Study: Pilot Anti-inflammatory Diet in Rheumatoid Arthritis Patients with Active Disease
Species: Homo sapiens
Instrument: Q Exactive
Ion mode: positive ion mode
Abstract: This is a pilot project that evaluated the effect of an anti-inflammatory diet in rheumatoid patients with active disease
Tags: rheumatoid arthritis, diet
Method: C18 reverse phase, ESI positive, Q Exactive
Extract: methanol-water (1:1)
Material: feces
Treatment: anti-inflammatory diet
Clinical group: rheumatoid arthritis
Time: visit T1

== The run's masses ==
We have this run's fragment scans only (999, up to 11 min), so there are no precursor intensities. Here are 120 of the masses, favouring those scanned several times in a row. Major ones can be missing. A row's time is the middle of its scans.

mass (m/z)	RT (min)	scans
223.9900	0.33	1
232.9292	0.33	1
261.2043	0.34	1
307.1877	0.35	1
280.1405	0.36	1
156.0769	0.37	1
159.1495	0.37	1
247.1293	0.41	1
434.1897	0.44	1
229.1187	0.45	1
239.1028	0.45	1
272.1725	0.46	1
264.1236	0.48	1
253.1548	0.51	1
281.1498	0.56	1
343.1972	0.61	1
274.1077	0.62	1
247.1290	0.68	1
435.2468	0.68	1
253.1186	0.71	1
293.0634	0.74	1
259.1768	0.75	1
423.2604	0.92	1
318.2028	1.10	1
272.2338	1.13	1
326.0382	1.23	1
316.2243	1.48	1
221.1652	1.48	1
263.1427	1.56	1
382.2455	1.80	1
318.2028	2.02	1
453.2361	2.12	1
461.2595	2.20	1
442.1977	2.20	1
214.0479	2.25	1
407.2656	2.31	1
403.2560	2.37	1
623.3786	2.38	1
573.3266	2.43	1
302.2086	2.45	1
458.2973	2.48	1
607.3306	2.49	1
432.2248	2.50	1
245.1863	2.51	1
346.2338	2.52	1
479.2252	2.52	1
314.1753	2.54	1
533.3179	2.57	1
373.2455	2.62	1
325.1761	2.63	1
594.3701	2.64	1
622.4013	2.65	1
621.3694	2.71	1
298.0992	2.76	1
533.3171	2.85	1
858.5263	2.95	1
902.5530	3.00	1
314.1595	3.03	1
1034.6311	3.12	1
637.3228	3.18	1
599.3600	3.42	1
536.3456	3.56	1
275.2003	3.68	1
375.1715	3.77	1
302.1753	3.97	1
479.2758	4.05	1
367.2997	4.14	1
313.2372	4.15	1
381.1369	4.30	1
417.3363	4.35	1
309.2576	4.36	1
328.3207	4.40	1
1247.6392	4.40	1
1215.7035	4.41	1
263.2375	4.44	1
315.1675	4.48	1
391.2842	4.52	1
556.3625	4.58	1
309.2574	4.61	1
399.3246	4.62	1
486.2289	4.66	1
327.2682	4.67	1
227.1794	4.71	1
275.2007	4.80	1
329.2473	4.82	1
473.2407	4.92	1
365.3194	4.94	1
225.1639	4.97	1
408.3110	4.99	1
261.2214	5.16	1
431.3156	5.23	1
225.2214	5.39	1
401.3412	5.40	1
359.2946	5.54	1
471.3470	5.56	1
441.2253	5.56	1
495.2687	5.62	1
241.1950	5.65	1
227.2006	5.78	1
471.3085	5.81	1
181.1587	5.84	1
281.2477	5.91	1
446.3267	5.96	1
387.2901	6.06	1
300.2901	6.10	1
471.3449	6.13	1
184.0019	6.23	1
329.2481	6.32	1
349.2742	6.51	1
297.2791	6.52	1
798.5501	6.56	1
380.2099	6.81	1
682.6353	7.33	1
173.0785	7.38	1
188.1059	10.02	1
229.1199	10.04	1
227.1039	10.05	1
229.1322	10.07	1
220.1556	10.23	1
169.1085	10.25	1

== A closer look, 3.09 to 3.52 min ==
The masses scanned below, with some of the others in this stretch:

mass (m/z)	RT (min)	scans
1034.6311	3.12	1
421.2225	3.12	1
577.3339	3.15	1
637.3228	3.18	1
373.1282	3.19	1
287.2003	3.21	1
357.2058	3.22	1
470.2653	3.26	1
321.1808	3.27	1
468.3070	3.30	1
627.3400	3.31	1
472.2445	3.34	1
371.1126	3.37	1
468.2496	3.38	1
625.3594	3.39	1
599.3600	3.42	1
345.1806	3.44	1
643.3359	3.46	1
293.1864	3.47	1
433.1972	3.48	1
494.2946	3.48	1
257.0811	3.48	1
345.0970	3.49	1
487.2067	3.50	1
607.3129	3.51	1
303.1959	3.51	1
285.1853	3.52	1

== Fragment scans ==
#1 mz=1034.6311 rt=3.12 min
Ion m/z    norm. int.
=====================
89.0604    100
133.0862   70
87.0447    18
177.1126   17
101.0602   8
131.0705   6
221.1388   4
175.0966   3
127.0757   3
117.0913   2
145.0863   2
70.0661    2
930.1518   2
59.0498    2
Tentatively OCCOCCOCCOCCOCCOCCOCCOCC(COCCOCCOCCOCCOCCOCCOCCO)OCCOCCOCCOCCOCCOCCOCCO (C45H92O24, [M+NH4]+).
Fragment ions:
- 177.1126 C8H17O4+
- 133.0862 C6H13O3+
- 131.0705 C6H11O3+
- 101.0602 C5H9O2+
- 89.0604 C4H9O2+
- 87.0447 C4H7O2+
Candidates for C45H92O24 [M+NH4]+, with the chance of each:
- 50% OCCOCCOCCOCCOCCOCCOCCOCC(COCCOCCOCCOCCOCCOCCOCCO)OCCOCCOCCOCCOCCOCCOCCO
- 50% something else

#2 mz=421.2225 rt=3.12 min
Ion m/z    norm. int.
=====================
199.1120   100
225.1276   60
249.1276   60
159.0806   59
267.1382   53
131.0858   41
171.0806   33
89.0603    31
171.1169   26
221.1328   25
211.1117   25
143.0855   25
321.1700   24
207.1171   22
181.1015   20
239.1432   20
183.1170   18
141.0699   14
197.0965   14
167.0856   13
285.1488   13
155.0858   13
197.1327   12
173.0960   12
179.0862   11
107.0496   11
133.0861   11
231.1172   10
Ion C23H33O7+, likely [M+H]+ of C23H32O7; structure open.
Fragment ions:
- 321.1700 C18H25O5+ (loss of C5H8O2)
- 285.1488 C18H21O3+ (loss of C5H12O4)
- 239.1432 C17H19O+ (loss of C6H14O6)
- 231.1172 C18H15+
- 225.1276 C16H17O+ (loss of C7H16O6)
- 221.1328 C17H17+
- 211.1117 C15H15O+
- 207.1171 C16H15+
- 199.1120 C14H15O+
- 197.1327 C15H17+
- 197.0965 C14H13O+
- 183.1170 C14H15+
- 181.1015 C14H13+
- 179.0862 C14H11+
- 173.0960 C12H13O+
- 171.1169 C13H15+
- 171.0806 C12H11O+
- 167.0856 C13H11+
- 159.0806 C11H11O+
- 155.0858 C12H11+
- 143.0855 C11H11+
- 141.0699 C11H9+
- 133.0861 C6H13O3+
- 131.0858 C10H11+
- 107.0496 C7H7O+
- 89.0603 C4H9O2+

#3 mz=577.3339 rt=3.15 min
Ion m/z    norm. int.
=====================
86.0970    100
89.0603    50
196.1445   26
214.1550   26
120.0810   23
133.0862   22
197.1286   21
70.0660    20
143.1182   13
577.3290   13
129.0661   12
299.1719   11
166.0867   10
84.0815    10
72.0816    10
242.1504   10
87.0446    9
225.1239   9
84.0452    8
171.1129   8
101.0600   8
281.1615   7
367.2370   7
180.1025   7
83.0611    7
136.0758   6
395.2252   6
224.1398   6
[M+H]+ of C28H44N6O7; a weak lead is CCC(C)C(NC(=O)C(N)CCC(N)=O)C(=O)NCC(=O)NC(CC(C)C)C(=O)NC(Cc1ccccc1)C(=O)O or something close to it.
Fragment ions:
- 395.2252 C14H31N6O7+ (loss of C14H14)
- 299.1719 C13H23N4O4+
- 242.1504 C11H20N3O3+
- 225.1239 C11H17N2O3+
- 224.1398 C11H18N3O2+
- 214.1550 C10H20N3O2+
- 197.1286 C10H17N2O2+
- 196.1445 C10H18N3O+
- 180.1025 C10H14NO2+
- 171.1129 C8H15N2O2+
- 166.0867 C9H12NO2+
- 143.1182 C7H15N2O+
- 136.0758 C8H10NO+
- 129.0661 C5H9N2O2+
- 120.0810 C8H10N+
- 101.0600 C5H9O2+
- 87.0446 C4H7O2+
- 86.0970 C5H12N+
- 84.0815 C5H10N+
- 84.0452 C4H6NO+
- 83.0611 C4H7N2+
- 72.0816 C4H10N+
- 70.0660 C4H8N+

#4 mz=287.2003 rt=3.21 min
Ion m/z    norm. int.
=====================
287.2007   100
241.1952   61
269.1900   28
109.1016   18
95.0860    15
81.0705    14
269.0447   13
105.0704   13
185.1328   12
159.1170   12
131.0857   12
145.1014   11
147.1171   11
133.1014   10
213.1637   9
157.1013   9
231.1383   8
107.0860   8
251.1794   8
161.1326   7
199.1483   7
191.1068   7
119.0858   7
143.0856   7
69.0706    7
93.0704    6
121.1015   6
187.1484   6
Composition C19H27O2+; not identified further.
Fragment ions:
- 287.2007 precursor
- 269.1900 C19H25O+ (loss of H2O)
- 251.1794 C19H23+ (loss of 2 H2O)
- 241.1952 C18H25+ (loss of CH2O2)
- 231.1383 C15H19O2+ (loss of C4H8)
- 213.1637 C16H21+ (loss of C3H6O2)
- 199.1483 C15H19+ (loss of C4H8O2)
- 191.1068 C12H15O2+ (loss of C7H12)
- 187.1484 C14H19+ (loss of C5H8O2)
- 185.1328 C14H17+ (loss of C5H10O2)
- 161.1326 C12H17+ (loss of C7H10O2)
- 159.1170 C12H15+ (loss of C7H12O2)
- 157.1013 C12H13+ (loss of C7H14O2)
- 147.1171 C11H15+ (loss of C8H12O2)
- 145.1014 C11H13+ (loss of C8H14O2)
- 143.0856 C11H11+ (loss of C8H16O2)
- 133.1014 C10H13+ (loss of C9H14O2)
- 131.0857 C10H11+ (loss of C9H16O2)
- 121.1015 C9H13+ (loss of C10H14O2)
- 119.0858 C9H11+ (loss of C10H16O2)
- 109.1016 C8H13+ (loss of C11H14O2)
- 107.0860 C8H11+ (loss of C11H16O2)
- 105.0704 C8H9+ (loss of C11H18O2)
- 95.0860 C7H11+ (loss of C12H16O2)
- 93.0704 C7H9+ (loss of C12H18O2)
- 81.0705 C6H9+
- 69.0706 C5H9+

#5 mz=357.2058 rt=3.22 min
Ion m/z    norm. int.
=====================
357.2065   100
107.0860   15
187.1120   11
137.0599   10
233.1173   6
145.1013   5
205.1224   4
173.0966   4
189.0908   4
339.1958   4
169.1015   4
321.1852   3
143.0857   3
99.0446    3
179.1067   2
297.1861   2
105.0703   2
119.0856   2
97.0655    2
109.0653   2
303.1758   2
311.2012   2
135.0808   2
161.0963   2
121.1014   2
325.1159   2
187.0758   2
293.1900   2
Composition C22H29O4+; not identified further.
Fragment ions:
- 357.2065 precursor
- 339.1958 C22H27O3+ (loss of H2O)
- 321.1852 C22H25O2+ (loss of 2 H2O)
- 311.2012 C21H27O2+ (loss of CH2O2)
- 303.1758 C22H23O+ (loss of 3 H2O)
- 297.1861 C20H25O2+ (loss of C2H4O2)
- 293.1900 C21H25O+ (loss of CH2O2 + H2O)
- 233.1173 C14H17O3+ (loss of C8H12O)
- 205.1224 C13H17O2+ (loss of C9H12O2)
- 189.0908 C12H13O2+ (loss of C10H16O2)
- 187.1120 C13H15O+ (loss of C9H14O3)
- 187.0758 C12H11O2+ (loss of C10H18O2)
- 179.1067 C11H15O2+ (loss of C11H14O2)
- 173.0966 C12H13O+ (loss of C10H16O3)
- 169.1015 C13H13+ (loss of C9H16O4)
- 161.0963 C11H13O+ (loss of C11H16O3)
- 145.1013 C11H13+
- 143.0857 C11H11+
- 137.0599 C8H9O2+
- 135.0808 C9H11O+
- 121.1014 C9H13+
- 119.0856 C9H11+
- 109.0653 C7H9O+
- 107.0860 C8H11+
- 105.0703 C8H9+
- 99.0446 C5H7O2+
- 97.0655 C6H9O+

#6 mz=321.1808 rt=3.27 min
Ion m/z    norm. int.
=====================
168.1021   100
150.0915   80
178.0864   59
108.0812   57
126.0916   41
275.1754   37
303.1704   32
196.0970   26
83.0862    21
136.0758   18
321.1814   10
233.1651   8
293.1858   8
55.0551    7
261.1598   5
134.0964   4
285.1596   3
Composition C17H25N2O4+; not identified further.
Fragment ions:
- 321.1814 precursor
- 303.1704 C17H23N2O3+ (loss of H2O)
- 293.1858 C16H25N2O3+ (loss of CO)
- 275.1754 C16H23N2O2+ (loss of CH2O2)
- 261.1598 C15H21N2O2+ (loss of C2H4O2)
- 233.1651 C14H21N2O+ (loss of C3H4O3)
- 196.0970 C10H14NO3+ (loss of C7H11NO)
- 178.0864 C10H12NO2+ (loss of C7H13NO2)
- 168.1021 C9H14NO2+ (loss of C8H11NO2)
- 150.0915 C9H12NO+ (loss of C8H13NO3)
- 136.0758 C8H10NO+ (loss of C9H15NO3)
- 126.0916 C7H12NO+ (loss of C10H13NO3)
- 108.0812 C7H10N+
- 83.0862 C6H11+
- 55.0551 C4H7+

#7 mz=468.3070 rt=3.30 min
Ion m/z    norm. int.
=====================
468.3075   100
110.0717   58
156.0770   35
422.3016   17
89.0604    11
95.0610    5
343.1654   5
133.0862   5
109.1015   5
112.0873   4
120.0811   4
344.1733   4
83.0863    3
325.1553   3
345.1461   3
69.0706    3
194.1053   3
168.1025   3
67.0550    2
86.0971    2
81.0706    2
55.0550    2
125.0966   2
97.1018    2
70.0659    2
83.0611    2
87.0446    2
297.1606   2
Ion C24H42N3O6+, likely [M+H]+ of C24H41N3O6; structure open.
Fragment ions:
- 468.3075 precursor
- 422.3016 C23H40N3O4+ (loss of CH2O2)
- 168.1025 C9H14NO2+
- 156.0770 C6H10N3O2+
- 120.0811 C8H10N+
- 112.0873 C5H10N3+
- 110.0717 C5H8N3+
- 109.1015 C8H13+
- 95.0610 C5H7N2+
- 83.0863 C6H11+
- 69.0706 C5H9+
- 67.0550 C5H7+

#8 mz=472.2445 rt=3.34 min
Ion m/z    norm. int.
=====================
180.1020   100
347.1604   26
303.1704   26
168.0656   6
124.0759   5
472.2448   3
Ion formula probably C25H34N3O6+. A better scan would help confirm this.
Fragment ions:
- 472.2448 precursor
- 347.1604 C18H23N2O5+ (loss of C7H11NO)
- 303.1704 C17H23N2O3+ (loss of C8H11NO3)
- 180.1020 C10H14NO2+
- 168.0656 C8H10NO3+
- 124.0759 C7H10NO+

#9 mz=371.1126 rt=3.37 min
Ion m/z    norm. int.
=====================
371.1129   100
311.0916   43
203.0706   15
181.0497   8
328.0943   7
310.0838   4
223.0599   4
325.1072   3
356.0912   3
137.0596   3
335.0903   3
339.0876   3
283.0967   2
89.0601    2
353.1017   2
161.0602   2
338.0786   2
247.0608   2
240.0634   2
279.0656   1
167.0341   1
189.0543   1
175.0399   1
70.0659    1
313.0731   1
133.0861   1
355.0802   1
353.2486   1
Composition C20H19O7+; not identified further.
Fragment ions:
- 371.1129 precursor
- 353.1017 C20H17O6+ (loss of H2O)
- 339.0876 C19H15O6+ (loss of CH4O)
- 328.0943 C18H16O6+•
- 325.1072 C19H17O5+ (loss of CH2O2)
- 311.0916 C18H15O5+ (loss of C2H4O2)
- 310.0838 C18H14O5+•
- 283.0967 C17H15O4+ (loss of C3H4O3)
- 223.0599 C11H11O5+ (loss of C9H8O2)
- 203.0706 C12H11O3+ (loss of C8H8O4)
- 181.0497 C9H9O4+ (loss of C11H10O3)
- 161.0602 C10H9O2+
- 137.0596 C8H9O2+
- 89.0601 C4H9O2+

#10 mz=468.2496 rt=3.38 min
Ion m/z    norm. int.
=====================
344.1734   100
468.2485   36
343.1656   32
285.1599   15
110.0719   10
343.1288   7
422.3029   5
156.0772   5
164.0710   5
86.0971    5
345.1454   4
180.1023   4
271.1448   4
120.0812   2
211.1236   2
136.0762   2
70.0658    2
Ion formula probably C26H34N3O5+. The call may need more than this one scan.
Fragment ions:
- 468.2485 precursor
- 345.1454 C18H21N2O5+ (loss of C8H13N)
- 344.1734 C19H24N2O4+•
- 343.1656 C19H23N2O4+ (loss of C7H11NO)
- 343.1288 C18H19N2O5+ (loss of C8H15N)
- 285.1599 C17H21N2O2+ (loss of C9H13NO3)
- 180.1023 C10H14NO2+
- 164.0710 C9H10NO2+
- 156.0772 C6H10N3O2+
- 110.0719 C5H8N3+
- 86.0971 C5H12N+

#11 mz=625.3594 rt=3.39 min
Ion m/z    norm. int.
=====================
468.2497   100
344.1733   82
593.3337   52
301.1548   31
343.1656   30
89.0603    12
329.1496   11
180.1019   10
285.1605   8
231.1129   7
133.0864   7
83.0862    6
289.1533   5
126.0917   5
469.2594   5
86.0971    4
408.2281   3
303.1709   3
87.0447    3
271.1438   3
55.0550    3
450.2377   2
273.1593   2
Ion C34H49N4O7+, likely [M+H]+ of C34H48N4O7; structure open. Class: Tetrapyrroles and derivatives.
Fragment ions:
- 593.3337 C33H45N4O6+ (loss of CH4O)
- 469.2594 C28H37O6+ (loss of C6H12N4O)
- 468.2497 C26H34N3O5+ (loss of C8H15NO2)
- 344.1733 C19H24N2O4+•
- 343.1656 C19H23N2O4+
- 329.1496 C18H21N2O4+
- 301.1548 C17H21N2O3+
- 285.1605 C17H21N2O2+
- 231.1129 C13H15N2O2+
- 180.1019 C10H14NO2+
- 126.0917 C7H12NO+
- 86.0971 C5H12N+
- 83.0862 C6H11+

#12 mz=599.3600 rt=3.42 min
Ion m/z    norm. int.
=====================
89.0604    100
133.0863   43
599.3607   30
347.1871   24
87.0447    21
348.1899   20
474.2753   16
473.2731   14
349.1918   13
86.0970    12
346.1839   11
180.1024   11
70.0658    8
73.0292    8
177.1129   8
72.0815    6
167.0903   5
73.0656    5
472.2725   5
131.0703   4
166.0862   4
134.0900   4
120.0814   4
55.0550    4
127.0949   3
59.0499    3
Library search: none. No formula scored well. Small ions: 133.0863 C6H13O3+, 89.0604 C4H9O2+, 87.0447 C4H7O2+, 86.0970 C5H12N+, 73.0292 C3H5O2+, 72.0815 C4H10N+, 70.0658 C4H8N+.

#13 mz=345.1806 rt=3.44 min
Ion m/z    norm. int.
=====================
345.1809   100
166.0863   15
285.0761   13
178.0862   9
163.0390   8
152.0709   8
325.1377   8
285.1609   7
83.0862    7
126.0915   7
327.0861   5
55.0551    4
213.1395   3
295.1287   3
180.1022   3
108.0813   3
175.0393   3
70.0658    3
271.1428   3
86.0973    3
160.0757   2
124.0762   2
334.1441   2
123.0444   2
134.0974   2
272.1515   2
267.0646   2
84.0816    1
Ion formula probably C19H25N2O4+.
Fragment ions:
- 345.1809 precursor
- 285.1609 C17H21N2O2+ (loss of C2H4O2)
- 213.1395 C14H17N2+ (loss of C5H8O4)
- 180.1022 C10H14NO2+ (loss of C9H11NO2)
- 178.0862 C10H12NO2+ (loss of C9H13NO2)
- 175.0393 C10H7O3+ (loss of C9H18N2O)
- 166.0863 C9H12NO2+ (loss of C10H13NO2)
- 163.0390 C9H7O3+ (loss of C10H18N2O)
- 160.0757 C10H10NO+ (loss of C9H15NO3)
- 152.0709 C8H10NO2+ (loss of C11H15NO2)
- 134.0974 C9H12N+
- 126.0915 C7H12NO+
- 124.0762 C7H10NO+
- 123.0444 C7H7O2+
- 108.0813 C7H10N+
- 86.0973 C5H12N+
- 84.0816 C5H10N+
- 83.0862 C6H11+
- 70.0658 C4H8N+
- 55.0551 C4H7+
Candidates for C19H24N2O4 [M+H]+, with the chance of each:
- 25% CC1=NC(=Cc2[nH]c(C)c(CCC(=O)O)c2C)C(C)=C1CCC(=O)O
- 75% something else

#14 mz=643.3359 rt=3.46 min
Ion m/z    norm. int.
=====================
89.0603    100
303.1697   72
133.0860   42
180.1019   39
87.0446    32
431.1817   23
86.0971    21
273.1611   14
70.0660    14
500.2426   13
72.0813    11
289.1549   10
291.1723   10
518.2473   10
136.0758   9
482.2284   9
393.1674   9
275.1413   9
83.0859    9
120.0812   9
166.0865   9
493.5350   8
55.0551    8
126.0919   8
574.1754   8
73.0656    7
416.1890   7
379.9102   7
Ion formula probably C33H47N4O9+. A better scan would help confirm this.
Fragment ions:
- 482.2284 C26H32N3O6+ (loss of C7H15NO3)
- 431.1817 C22H27N2O7+
- 393.1674 C19H25N2O7+
- 291.1723 C16H23N2O3+
- 289.1549 C16H21N2O3+
- 273.1611 C16H21N2O2+
- 180.1019 C10H14NO2+
- 166.0865 C9H12NO2+
- 136.0758 C8H10NO+
- 126.0919 C7H12NO+
- 120.0812 C8H10N+
- 87.0446 C4H7O2+
- 86.0971 C5H12N+
- 83.0859 C6H11+
- 73.0656 C4H9O+
- 72.0813 C4H10N+
- 70.0660 C4H8N+
- 55.0551 C4H7+

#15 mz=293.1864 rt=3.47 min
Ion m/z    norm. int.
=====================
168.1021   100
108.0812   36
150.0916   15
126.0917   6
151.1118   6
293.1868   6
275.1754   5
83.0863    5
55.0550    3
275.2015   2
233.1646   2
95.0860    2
Composition C16H25N2O3+; not identified further.
Fragment ions:
- 293.1868 precursor
- 275.1754 C16H23N2O2+ (loss of H2O)
- 168.1021 C9H14NO2+ (loss of C7H11NO)
- 151.1118 C10H15O+ (loss of C6H10N2O2)
- 150.0916 C9H12NO+ (loss of C7H13NO2)
- 126.0917 C7H12NO+ (loss of C9H13NO2)
- 108.0812 C7H10N+ (loss of C9H15NO3)
- 83.0863 C6H11+

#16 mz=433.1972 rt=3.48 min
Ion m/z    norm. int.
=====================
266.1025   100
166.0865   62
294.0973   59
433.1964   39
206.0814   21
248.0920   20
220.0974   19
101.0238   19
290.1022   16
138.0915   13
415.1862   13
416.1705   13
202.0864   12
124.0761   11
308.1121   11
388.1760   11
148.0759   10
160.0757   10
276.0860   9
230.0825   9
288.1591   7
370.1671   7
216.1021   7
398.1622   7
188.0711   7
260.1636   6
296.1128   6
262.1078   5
Composition C22H29N2O7+; not identified further.
Fragment ions:
- 433.1964 precursor
- 416.1705 C22H26NO7+ (loss of NH3)
- 415.1862 C22H27N2O6+ (loss of H2O)
- 398.1622 C22H24NO6+ (loss of H2O + NH3)
- 388.1760 C21H26NO6+ (loss of CH3NO)
- 370.1671 C21H24NO5+ (loss of CH5NO2)
- 296.1128 C14H18NO6+ (loss of C8H11NO)
- 294.0973 C14H16NO6+ (loss of C8H13NO)
- 290.1022 C15H16NO5+ (loss of C7H13NO2)
- 266.1025 C13H16NO5+ (loss of C9H13NO2)
- 262.1078 C14H16NO4+ (loss of C8H13NO3)
- 248.0920 C13H14NO4+ (loss of C9H15NO3)
- 230.0825 C13H12NO3+
- 220.0974 C12H14NO3+
- 216.1021 C13H14NO2+
- 206.0814 C11H12NO3+
- 202.0864 C12H12NO2+
- 188.0711 C11H10NO2+
- 166.0865 C9H12NO2+
- 160.0757 C10H10NO+
- 148.0759 C9H10NO+
- 138.0915 C8H12NO+
- 124.0761 C7H10NO+
- 101.0238 C4H5O3+

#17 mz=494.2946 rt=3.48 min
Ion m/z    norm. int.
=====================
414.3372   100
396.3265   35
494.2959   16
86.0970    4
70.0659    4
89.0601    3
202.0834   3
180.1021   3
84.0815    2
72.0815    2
Ion formula probably C27H44NO5S+.
Fragment ions:
- 494.2959 precursor
- 414.3372 C27H44NO2+ (loss of SO3)
- 396.3265 C27H42NO+ (loss of H2O4S)
- 86.0970 C5H12N+
- 70.0659 C4H8N+

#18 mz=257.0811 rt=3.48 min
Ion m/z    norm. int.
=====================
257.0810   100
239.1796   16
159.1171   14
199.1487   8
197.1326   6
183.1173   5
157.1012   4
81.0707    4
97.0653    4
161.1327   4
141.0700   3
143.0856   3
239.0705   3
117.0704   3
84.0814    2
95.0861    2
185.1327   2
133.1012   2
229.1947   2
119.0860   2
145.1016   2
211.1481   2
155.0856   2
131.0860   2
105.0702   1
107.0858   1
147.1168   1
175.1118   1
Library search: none. No formula scored well. Precursor loses H2O to 239.0705. Small ions: 155.0856 C12H11+, 143.0856 C11H11+, 141.0700 C11H9+, 131.0860 C10H11+, 119.0860 C9H11+, 117.0704 C9H9+, 105.0702 C8H9+, 84.0814 C5H10N+, 81.0707 C6H9+.

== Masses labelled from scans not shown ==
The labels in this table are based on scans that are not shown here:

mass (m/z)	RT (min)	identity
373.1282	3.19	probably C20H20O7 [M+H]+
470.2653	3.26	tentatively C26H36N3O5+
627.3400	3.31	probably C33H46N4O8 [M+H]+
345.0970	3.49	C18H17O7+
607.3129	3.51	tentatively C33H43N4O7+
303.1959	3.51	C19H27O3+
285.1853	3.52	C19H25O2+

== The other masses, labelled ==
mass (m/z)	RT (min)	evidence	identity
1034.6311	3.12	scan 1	tentatively OCCOCCOCCOCCOCCOCCOCCOCC(COCCOCCOCCOCCOCCOCCOCCO)OCCOCCOCCOCCOCCOCCOCCO, C45H92O24 [M+NH4]+, usually a lab contaminant
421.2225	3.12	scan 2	probably C23H32O7 [M+H]+
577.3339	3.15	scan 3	tentatively CCC(C)C(NC(=O)C(N)CCC(N)=O)C(=O)NCC(=O)NC(CC(C)C)C(=O)NC(Cc1ccccc1)C(=O)O or an isomer, C28H44N6O7 [M+H]+
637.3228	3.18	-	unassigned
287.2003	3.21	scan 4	C19H27O2+
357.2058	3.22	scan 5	C22H29O4+
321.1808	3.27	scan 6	C17H25N2O4+
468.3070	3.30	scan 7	probably C24H41N3O6 [M+H]+
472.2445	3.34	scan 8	tentatively C25H34N3O6+
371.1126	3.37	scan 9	C20H19O7+
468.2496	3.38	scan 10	tentatively C26H34N3O5+
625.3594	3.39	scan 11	probably C34H48N4O7 [M+H]+
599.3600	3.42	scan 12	unassigned
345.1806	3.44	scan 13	tentatively C19H25N2O4+
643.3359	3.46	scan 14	tentatively C33H47N4O9+
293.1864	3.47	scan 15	C16H25N2O3+
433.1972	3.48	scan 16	C22H29N2O7+
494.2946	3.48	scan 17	tentatively C27H44NO5S+
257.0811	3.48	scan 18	unassigned
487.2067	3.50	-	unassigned